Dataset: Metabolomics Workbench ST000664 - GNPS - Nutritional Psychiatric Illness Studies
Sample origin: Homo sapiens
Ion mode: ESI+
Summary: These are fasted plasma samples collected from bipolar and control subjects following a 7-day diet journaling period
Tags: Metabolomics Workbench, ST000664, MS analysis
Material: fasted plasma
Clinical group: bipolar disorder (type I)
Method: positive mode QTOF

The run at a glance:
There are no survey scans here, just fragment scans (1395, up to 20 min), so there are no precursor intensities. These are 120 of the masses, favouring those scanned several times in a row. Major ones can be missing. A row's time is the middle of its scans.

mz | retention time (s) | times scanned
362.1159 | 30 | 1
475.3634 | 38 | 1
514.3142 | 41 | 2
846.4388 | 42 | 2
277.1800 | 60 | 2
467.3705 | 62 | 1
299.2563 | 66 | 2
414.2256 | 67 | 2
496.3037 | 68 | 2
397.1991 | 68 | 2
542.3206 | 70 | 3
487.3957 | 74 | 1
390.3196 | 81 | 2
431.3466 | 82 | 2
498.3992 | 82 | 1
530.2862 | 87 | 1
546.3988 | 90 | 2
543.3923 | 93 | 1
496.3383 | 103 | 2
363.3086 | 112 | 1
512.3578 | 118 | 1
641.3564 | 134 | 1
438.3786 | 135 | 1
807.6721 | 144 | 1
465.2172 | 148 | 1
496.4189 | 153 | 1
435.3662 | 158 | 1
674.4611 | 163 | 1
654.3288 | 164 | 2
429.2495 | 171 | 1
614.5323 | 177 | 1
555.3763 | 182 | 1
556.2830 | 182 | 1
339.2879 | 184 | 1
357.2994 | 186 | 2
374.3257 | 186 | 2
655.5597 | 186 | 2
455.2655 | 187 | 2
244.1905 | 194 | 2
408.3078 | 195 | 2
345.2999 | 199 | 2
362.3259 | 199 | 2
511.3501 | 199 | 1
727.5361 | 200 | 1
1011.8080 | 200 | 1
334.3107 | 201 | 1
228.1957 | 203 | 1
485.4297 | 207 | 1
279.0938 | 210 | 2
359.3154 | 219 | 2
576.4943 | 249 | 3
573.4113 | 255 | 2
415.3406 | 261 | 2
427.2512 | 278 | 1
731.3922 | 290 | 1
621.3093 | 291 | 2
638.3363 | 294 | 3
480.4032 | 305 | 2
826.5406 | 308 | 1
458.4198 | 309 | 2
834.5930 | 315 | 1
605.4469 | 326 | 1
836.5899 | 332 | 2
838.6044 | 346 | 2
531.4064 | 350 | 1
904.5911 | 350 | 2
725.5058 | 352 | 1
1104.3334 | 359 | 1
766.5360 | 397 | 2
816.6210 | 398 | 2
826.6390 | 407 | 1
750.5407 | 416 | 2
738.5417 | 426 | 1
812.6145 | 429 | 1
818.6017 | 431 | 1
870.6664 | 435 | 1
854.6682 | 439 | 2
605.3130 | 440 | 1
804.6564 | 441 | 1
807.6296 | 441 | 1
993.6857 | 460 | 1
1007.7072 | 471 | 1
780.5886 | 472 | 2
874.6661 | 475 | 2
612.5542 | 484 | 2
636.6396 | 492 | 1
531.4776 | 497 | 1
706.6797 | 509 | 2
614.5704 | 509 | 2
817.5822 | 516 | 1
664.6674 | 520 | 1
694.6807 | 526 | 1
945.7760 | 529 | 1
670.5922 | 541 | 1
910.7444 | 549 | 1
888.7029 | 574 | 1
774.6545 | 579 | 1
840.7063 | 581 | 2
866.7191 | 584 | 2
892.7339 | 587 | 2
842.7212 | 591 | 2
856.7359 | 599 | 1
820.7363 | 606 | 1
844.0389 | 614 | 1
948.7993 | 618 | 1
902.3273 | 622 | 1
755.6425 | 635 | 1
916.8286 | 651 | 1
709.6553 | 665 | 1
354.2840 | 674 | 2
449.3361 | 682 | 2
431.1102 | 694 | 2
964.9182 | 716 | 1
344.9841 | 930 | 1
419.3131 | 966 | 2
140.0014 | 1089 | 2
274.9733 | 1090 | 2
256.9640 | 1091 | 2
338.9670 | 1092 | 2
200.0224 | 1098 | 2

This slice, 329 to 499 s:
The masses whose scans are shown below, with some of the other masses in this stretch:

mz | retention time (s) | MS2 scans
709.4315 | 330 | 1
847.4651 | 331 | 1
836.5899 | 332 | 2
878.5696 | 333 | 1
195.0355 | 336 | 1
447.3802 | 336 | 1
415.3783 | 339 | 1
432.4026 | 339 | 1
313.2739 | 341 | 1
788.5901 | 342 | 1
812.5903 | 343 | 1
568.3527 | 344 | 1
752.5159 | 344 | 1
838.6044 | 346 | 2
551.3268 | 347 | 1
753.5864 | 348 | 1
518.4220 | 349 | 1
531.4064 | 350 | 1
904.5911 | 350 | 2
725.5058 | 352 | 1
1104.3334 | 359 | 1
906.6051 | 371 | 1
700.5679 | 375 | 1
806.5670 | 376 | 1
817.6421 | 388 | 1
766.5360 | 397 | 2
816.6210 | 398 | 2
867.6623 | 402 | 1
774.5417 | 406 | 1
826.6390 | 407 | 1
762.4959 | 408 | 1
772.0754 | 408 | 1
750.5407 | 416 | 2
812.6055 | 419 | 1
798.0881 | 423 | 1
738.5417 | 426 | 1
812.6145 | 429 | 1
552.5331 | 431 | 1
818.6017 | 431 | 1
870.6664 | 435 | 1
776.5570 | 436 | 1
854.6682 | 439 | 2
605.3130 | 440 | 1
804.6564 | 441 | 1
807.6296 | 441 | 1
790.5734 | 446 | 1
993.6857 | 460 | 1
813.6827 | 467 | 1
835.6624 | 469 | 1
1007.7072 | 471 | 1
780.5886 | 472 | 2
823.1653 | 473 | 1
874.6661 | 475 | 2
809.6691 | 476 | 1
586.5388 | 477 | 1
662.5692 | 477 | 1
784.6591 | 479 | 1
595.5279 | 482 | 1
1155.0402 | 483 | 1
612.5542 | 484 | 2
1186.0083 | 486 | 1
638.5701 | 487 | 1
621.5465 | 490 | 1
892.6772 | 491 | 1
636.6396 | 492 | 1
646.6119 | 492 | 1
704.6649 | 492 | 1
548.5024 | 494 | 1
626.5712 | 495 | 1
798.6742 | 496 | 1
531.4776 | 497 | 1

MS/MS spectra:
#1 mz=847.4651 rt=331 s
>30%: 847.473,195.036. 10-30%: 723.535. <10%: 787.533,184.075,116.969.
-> Tentative composition C46H74KNaO8P+. Another ion of the same compound would help confirm this.

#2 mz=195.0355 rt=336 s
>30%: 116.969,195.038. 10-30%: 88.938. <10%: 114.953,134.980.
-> Likely inorganic or metal-containing ion.

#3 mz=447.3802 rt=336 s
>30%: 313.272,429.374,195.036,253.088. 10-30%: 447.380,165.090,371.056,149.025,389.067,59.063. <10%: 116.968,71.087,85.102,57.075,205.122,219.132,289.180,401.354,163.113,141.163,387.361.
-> Composition C29H51O3+; not identified further. A better scan would help confirm this.

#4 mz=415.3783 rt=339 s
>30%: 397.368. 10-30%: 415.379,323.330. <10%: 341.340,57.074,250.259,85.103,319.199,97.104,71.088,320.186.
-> Tentatively the lipid MG 22:0 (C25H50O4, [M+H]+). A better scan would help confirm this.
Peak assignments: m/z 323.330 C22H43O+ loss of C3H8O3; m/z 341.340 C22H45O2+ loss of C3H6O2; m/z 397.368 C25H49O3+ loss of H2O; m/z 415.379 C25H51O4+ precursor

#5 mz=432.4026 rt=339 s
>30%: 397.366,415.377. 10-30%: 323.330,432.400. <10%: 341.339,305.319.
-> Elutes with scan 4, and the two masses fit one molecule, C25H50O4, as [M+H]+ there and [M+NH4]+ here. Tentatively the lipid MG 22:0 (C25H50O4, [M+NH4]+).
Peak assignments: m/z 305.319 C22H41+; m/z 323.330 C22H43O+; m/z 397.366 C25H49O3+ loss of H2O + NH3; m/z 415.377 C25H51O4+ loss of NH3

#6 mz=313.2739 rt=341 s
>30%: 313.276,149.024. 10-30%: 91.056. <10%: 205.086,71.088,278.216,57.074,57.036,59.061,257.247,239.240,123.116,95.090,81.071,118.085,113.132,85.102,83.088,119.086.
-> Fragments with one fitting formula: 113.132 C8H17+, 59.061 C2H7N2+. Formula: undetermined. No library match.

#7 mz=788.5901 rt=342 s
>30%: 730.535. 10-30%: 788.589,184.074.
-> Tentative composition C42H83N3O8P+.
Peak assignments: m/z 184.074 C5H15NO4P+; m/z 730.535 C40H77NO8P+ loss of C2H6N2; m/z 788.589 C42H83N3O8P+ precursor
Structure candidates for C42H82N3O8P [M+H]+, most likely first: CCCCCCCCCCCCCCCC(=O)OCC(COP(=O)([O-])OCC[N+](C)(C)C)OC(=O)CCCCCCCCCCCCC1(CCCC)N=N1 0.14; CCCCCCCCCCCCCCCCCC(=O)OCC(COP(=O)([O-])OCC[N+](C)(C)C)OC(=O)CCCCCCCCCCC1(CCCC)N=N1 0.05; CCCCCCCCCCCCCCCCCC(=O)OCC(COP(=O)([O-])OCC[N+](C)(C)C)OC(=O)CCCCC1(CCCCCCCCCC)N=N1 0.03; something else 0.78

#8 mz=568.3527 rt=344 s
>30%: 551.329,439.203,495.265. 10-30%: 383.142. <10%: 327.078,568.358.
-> Ion C34H51NO4P+, likely [M+NH4]+ of C34H47O4P; structure open.
Peak assignments: m/z 327.078 C18H16O4P+; m/z 383.142 C22H24O4P+; m/z 439.203 C26H32O4P+; m/z 495.265 C30H40O4P+ loss of C4H11N; m/z 551.329 C34H48O4P+ loss of NH3; m/z 568.358 C34H51NO4P+ precursor
Structure candidates for C34H47O4P [M+NH4]+, most likely first: bis(2,4-ditert-butylphenyl) phenyl phosphate, CC(C)(C)c1ccc(OP(=O)(Oc2ccccc2)Oc2ccc(C(C)(C)C)cc2C(C)(C)C)c(C(C)(C)C)c1 0.22; CC(C)(C)c1ccc(OP(=O)(Oc2ccc(C(C)(C)C)cc2)Oc2ccc(C(C)(C)C)cc2C(C)(C)C)cc1 (in silico) 0.12; something else 0.66

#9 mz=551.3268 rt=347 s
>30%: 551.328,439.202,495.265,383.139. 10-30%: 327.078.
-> Comes out with scan 8, and together they fit one molecule, C34H47O4P, as [M+NH4]+ there and [M+H]+ here. Tentatively bis(2,4-ditert-butylphenyl) phenyl phosphate, CC(C)(C)c1ccc(OP(=O)(Oc2ccccc2)Oc2ccc(C(C)(C)C)cc2C(C)(C)C)c(C(C)(C)C)c1 (C34H47O4P, [M+H]+). Class: Organic phosphoric acids and derivatives.
Peak assignments: m/z 327.078 C18H16O4P+; m/z 383.139 C22H24O4P+; m/z 439.202 C26H32O4P+; m/z 495.265 C30H40O4P+ loss of C4H8; m/z 551.328 C34H48O4P+ precursor
Structure candidates for C34H47O4P [M+H]+, most likely first: bis(2,4-ditert-butylphenyl) phenyl phosphate, CC(C)(C)c1ccc(OP(=O)(Oc2ccccc2)Oc2ccc(C(C)(C)C)cc2C(C)(C)C)c(C(C)(C)C)c1 0.55; something else 0.45

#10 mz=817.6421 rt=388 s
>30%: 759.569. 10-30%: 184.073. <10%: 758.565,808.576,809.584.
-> Tentative composition C46H91NO8P+. The selected precursor is its M+1 isotope peak.

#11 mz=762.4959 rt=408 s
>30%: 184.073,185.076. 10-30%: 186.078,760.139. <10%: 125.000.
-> Tentative composition C41H74NNaO8P+. Class: Glycerophospholipids.

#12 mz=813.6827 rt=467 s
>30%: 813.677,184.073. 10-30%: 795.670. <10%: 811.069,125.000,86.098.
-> SM 42:2;O2, C47H93N2O6P, [M+H]+; sphingomyelin by its class-specific fragments. Only the total of carbons and double bonds is known.
Peak assignments: m/z 125.000 C2H6O4P+; m/z 184.073 C5H15NO4P+; m/z 795.670 C47H92N2O5P+ loss of H2O

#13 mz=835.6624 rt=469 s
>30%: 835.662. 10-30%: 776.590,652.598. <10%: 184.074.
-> Appears at about the same time as scan 12, and together they fit one molecule, C47H93N2O6P, as [M+H]+ there and [M+Na]+ here. [M+Na]+ of SM 42:2;O2, C47H93N2O6P.
Peak assignments: m/z 776.590 C44H84NNaO6P+ loss of C3H9N; m/z 835.662 C47H93N2NaO6P+ precursor

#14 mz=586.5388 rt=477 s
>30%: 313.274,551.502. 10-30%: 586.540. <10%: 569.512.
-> Level 3: DG 16:0_16:0 | C35H68O5 | [M+NH4]+.
Peak assignments: m/z 313.274 C19H37O3+; m/z 551.502 C35H67O4+ loss of H2O + NH3; m/z 569.512 C35H69O5+ loss of NH3; m/z 586.540 C35H72NO5+ precursor

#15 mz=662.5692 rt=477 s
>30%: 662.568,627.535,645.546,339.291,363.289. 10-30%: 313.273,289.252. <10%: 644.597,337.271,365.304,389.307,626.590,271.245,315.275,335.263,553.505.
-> diacylglycerol; DG 18:1_20:3; C41H72O5; [M+NH4]+. Chain lengths come from the fragments; sn-positions and double-bond positions are open.
Peak assignments: m/z 289.252 C20H33O+; m/z 313.273 C19H37O3+; m/z 339.291 C21H39O3+; m/z 363.289 C23H39O3+; m/z 365.304 C23H41O3+; m/z 389.307 C25H41O3+; m/z 627.535 C41H71O4+ loss of H2O + NH3; m/z 645.546 C41H73O5+ loss of NH3; m/z 662.568 C41H76NO5+ precursor

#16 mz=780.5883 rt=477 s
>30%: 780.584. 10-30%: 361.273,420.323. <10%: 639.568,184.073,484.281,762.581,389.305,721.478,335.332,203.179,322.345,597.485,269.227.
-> Level 4: C45H83NO7P+.
Peak assignments: m/z 184.073 C5H15NO4P+; m/z 203.179 C15H23+; m/z 335.332 C23H43O+; m/z 361.273 C23H37O3+; m/z 389.305 C25H41O3+; m/z 420.323 C22H47NO4P+; m/z 484.281 C25H43NO6P+; m/z 762.581 C45H81NO6P+ loss of H2O; m/z 780.584 C45H83NO7P+ precursor

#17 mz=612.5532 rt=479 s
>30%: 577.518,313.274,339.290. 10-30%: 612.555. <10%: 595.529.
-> Lipid: DG 16:0_18:1 (C37H70O5, [M+NH4]+).
Peak assignments: m/z 313.274 C19H37O3+; m/z 339.290 C21H39O3+; m/z 577.518 C37H69O4+ loss of H2O + NH3; m/z 595.529 C37H71O5+ loss of NH3; m/z 612.555 C37H74NO5+ precursor

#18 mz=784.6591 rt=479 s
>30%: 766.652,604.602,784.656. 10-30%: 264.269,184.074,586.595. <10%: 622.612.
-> Ion C46H90NO8+, likely [M+H]+ of C46H89NO8; structure open. Class: Sphingolipids.
Peak assignments: m/z 264.269 C18H34N+; m/z 586.595 C40H76NO+; m/z 604.602 C40H78NO2+; m/z 622.612 C40H80NO3+; m/z 766.652 C46H88NO7+ loss of H2O

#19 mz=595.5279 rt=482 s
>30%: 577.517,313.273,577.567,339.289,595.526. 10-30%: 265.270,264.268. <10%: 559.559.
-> Comes out with scan 17, and together they fit one molecule, C37H70O5, as [M+NH4]+ there and [M+H]+ here. So this ion is probably C37H71O5+.
Peak assignments: m/z 313.273 C19H37O3+; m/z 339.289 C21H39O3+; m/z 577.517 C37H69O4+ loss of H2O; m/z 595.526 C37H71O5+ precursor

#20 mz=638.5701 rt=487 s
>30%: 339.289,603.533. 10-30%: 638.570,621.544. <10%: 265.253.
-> Level 3: DG 18:1_18:1 | C39H72O5 | [M+NH4]+.
Peak assignments: m/z 339.289 C21H39O3+; m/z 603.533 C39H71O4+ loss of H2O + NH3; m/z 621.544 C39H73O5+ loss of NH3; m/z 638.570 C39H76NO5+ precursor

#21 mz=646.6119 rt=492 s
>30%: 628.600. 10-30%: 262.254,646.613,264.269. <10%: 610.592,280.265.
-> Ion C42H80NO3+, likely [M+H]+ of C42H79NO3; structure open. Class: Sphingolipids.
Peak assignments: m/z 262.254 C18H32N+; m/z 264.269 C18H34N+; m/z 610.592 C42H76NO+ loss of 2 H2O; m/z 628.600 C42H78NO2+ loss of H2O; m/z 646.613 C42H80NO3+ precursor

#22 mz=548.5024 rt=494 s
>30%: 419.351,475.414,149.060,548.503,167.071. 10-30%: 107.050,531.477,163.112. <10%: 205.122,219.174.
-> Composition C35H66NO3+; not identified further. Class: Fatty Acyls.
Peak assignments: m/z 107.050 C7H7O+; m/z 149.060 C9H9O2+; m/z 163.112 C11H15O+; m/z 167.071 C9H11O3+; m/z 205.122 C13H17O2+; m/z 219.174 C15H23O+; m/z 419.351 C27H47O3+; m/z 475.414 C31H55O3+ loss of C4H11N; m/z 531.477 C35H63O3+ loss of NH3; m/z 548.503 C35H66NO3+ precursor

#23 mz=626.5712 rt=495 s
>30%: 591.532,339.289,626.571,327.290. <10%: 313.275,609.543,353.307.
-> [M+NH4]+ of DG 17:0_18:1, C38H72O5 (rule-based lipid annotation).
Peak assignments: m/z 313.275 C19H37O3+; m/z 327.290 C20H39O3+; m/z 339.289 C21H39O3+; m/z 353.307 C22H41O3+; m/z 609.543 C38H73O5+ loss of NH3; m/z 626.571 C38H76NO5+ precursor

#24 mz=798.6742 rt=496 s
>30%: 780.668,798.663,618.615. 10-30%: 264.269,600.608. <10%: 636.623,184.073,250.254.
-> Ion C47H92NO8+, likely [M+H]+ of C47H91NO8; structure open. Class: Sphingolipids.
Peak assignments: m/z 264.269 C18H34N+; m/z 600.608 C41H78NO+; m/z 618.615 C45H78+•; m/z 780.668 C47H90NO7+ loss of H2O

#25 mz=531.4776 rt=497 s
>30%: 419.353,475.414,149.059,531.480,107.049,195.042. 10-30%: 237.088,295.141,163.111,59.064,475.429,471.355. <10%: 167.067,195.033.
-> Likely Irganox 1076, CCCCCCCCCCCCCCCCCCOC(=O)CCc1cc(C(C)(C)C)c(O)c(C(C)(C)C)c1 or a close isomer (C35H62O3, [M+H]+). Class: Fatty Acyls.
Peak assignments: m/z 107.049 C7H7O+; m/z 149.059 C9H9O2+; m/z 419.353 C27H47O3+; m/z 475.414 C31H55O3+ loss of C4H8; m/z 531.480 C35H63O3+ precursor

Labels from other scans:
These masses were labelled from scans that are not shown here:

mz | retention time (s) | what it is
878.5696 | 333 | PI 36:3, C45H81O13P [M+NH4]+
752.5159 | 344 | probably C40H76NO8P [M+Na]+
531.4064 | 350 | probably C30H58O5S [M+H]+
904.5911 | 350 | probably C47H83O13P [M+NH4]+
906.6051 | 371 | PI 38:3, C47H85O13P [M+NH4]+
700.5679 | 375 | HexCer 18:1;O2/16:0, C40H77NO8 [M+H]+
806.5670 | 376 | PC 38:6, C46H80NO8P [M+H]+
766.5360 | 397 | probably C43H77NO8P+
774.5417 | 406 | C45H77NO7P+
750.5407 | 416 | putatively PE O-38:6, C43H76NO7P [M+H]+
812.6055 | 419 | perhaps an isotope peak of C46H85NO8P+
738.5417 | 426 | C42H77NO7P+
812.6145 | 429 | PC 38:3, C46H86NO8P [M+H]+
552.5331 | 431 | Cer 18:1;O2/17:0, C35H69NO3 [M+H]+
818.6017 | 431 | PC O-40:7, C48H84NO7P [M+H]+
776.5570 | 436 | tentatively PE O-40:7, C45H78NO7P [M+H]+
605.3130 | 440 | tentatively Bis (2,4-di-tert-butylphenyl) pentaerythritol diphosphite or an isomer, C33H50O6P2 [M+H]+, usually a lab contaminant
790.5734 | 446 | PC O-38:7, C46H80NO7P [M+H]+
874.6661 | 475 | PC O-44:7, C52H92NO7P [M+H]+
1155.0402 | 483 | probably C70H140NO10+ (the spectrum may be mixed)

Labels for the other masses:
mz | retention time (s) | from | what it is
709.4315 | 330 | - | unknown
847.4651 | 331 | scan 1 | tentatively C46H74KNaO8P+
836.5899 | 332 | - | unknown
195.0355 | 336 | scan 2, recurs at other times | probably an inorganic or metal-containing ion (perhaps background, or a peak's tail)
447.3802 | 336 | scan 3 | probably C29H51O3+
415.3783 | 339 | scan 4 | tentatively MG 22:0, C25H50O4 [M+H]+
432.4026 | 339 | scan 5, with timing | probably [M+NH4]+ of the molecule that gives 415.3783 (tentatively MG 22:0)
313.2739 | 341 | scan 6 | unknown
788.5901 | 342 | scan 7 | tentatively C42H83N3O8P+
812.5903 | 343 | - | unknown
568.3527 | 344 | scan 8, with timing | probably [M+NH4]+ of the molecule that gives 551.3268 (tentatively bis(2,4-ditert-butylphenyl) phenyl phosphate), usually a lab contaminant
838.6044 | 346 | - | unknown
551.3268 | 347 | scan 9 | tentatively bis(2,4-ditert-butylphenyl) phenyl phosphate, C34H47O4P [M+H]+, usually a lab contaminant
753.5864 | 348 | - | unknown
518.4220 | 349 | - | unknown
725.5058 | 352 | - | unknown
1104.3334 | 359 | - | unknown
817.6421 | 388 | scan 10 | perhaps an isotope peak of C46H91NO8P+
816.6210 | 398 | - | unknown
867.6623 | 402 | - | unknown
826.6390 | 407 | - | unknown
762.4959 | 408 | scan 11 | tentatively C41H74NNaO8P+
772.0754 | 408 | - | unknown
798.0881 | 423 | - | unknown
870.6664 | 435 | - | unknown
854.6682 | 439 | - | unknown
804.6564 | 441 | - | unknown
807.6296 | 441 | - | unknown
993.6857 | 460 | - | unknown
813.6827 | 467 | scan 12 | SM 42:2;O2, C47H93N2O6P [M+H]+
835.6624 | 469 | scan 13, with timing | probably [M+Na]+ of the molecule that gives 813.6827 (SM 42:2;O2)
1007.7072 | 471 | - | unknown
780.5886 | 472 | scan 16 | C45H83NO7P+
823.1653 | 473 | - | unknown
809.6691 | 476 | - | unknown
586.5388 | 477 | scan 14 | DG 16:0_16:0, C35H68O5 [M+NH4]+
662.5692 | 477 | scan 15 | DG 18:1_20:3, C41H72O5 [M+NH4]+
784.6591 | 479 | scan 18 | probably C46H89NO8 [M+H]+
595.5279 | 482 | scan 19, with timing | probably [M+H]+ of the molecule that gives 612.5542 (DG 16:0_18:1)
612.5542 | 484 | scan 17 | DG 16:0_18:1, C37H70O5 [M+NH4]+
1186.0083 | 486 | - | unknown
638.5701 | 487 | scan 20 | DG 18:1_18:1, C39H72O5 [M+NH4]+
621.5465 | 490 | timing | probably [M+H]+ of the molecule that gives 638.5701 (DG 18:1_18:1)
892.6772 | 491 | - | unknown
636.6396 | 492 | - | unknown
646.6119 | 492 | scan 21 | probably C42H79NO3 [M+H]+
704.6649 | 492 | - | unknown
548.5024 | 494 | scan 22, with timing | probably [M+NH4]+ of the molecule that gives 531.4776 (likely Irganox 1076 or an isomer), usually a lab contaminant
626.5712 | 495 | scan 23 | DG 17:0_18:1, C38H72O5 [M+NH4]+
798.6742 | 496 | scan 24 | probably C47H91NO8 [M+H]+
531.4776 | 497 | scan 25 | likely Irganox 1076 or an isomer, C35H62O3 [M+H]+, usually a lab contaminant

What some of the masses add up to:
- At 339 s, 2 masses probably come from one molecule, tentatively MG 22:0 (C25H50O4): 415.3783 [M+H]+ and 432.4026 [M+NH4]+.
- At 347 s, 2 masses probably come from one molecule, tentatively bis(2,4-ditert-butylphenyl) phenyl phosphate (C34H47O4P), usually a lab contaminant: 551.3268 [M+H]+ and 568.3527 [M+NH4]+.
- At 467 s, 2 masses probably come from one molecule, SM 42:2;O2 (C47H93N2O6P): 813.6827 [M+H]+ and 835.6624 [M+Na]+.
- At 484 s, 2 masses probably come from one molecule, DG 16:0_18:1 (C37H70O5): 612.5542 [M+NH4]+ and 595.5279 [M+H]+.
- At 487 s, 2 masses probably come from one molecule, DG 18:1_18:1 (C39H72O5): 638.5701 [M+NH4]+ and 621.5465 [M+H]+.
- At 497 s, 2 masses probably come from one molecule, likely Irganox 1076 or an isomer (C35H62O3), usually a lab contaminant: 531.4776 [M+H]+ and 548.5024 [M+NH4]+.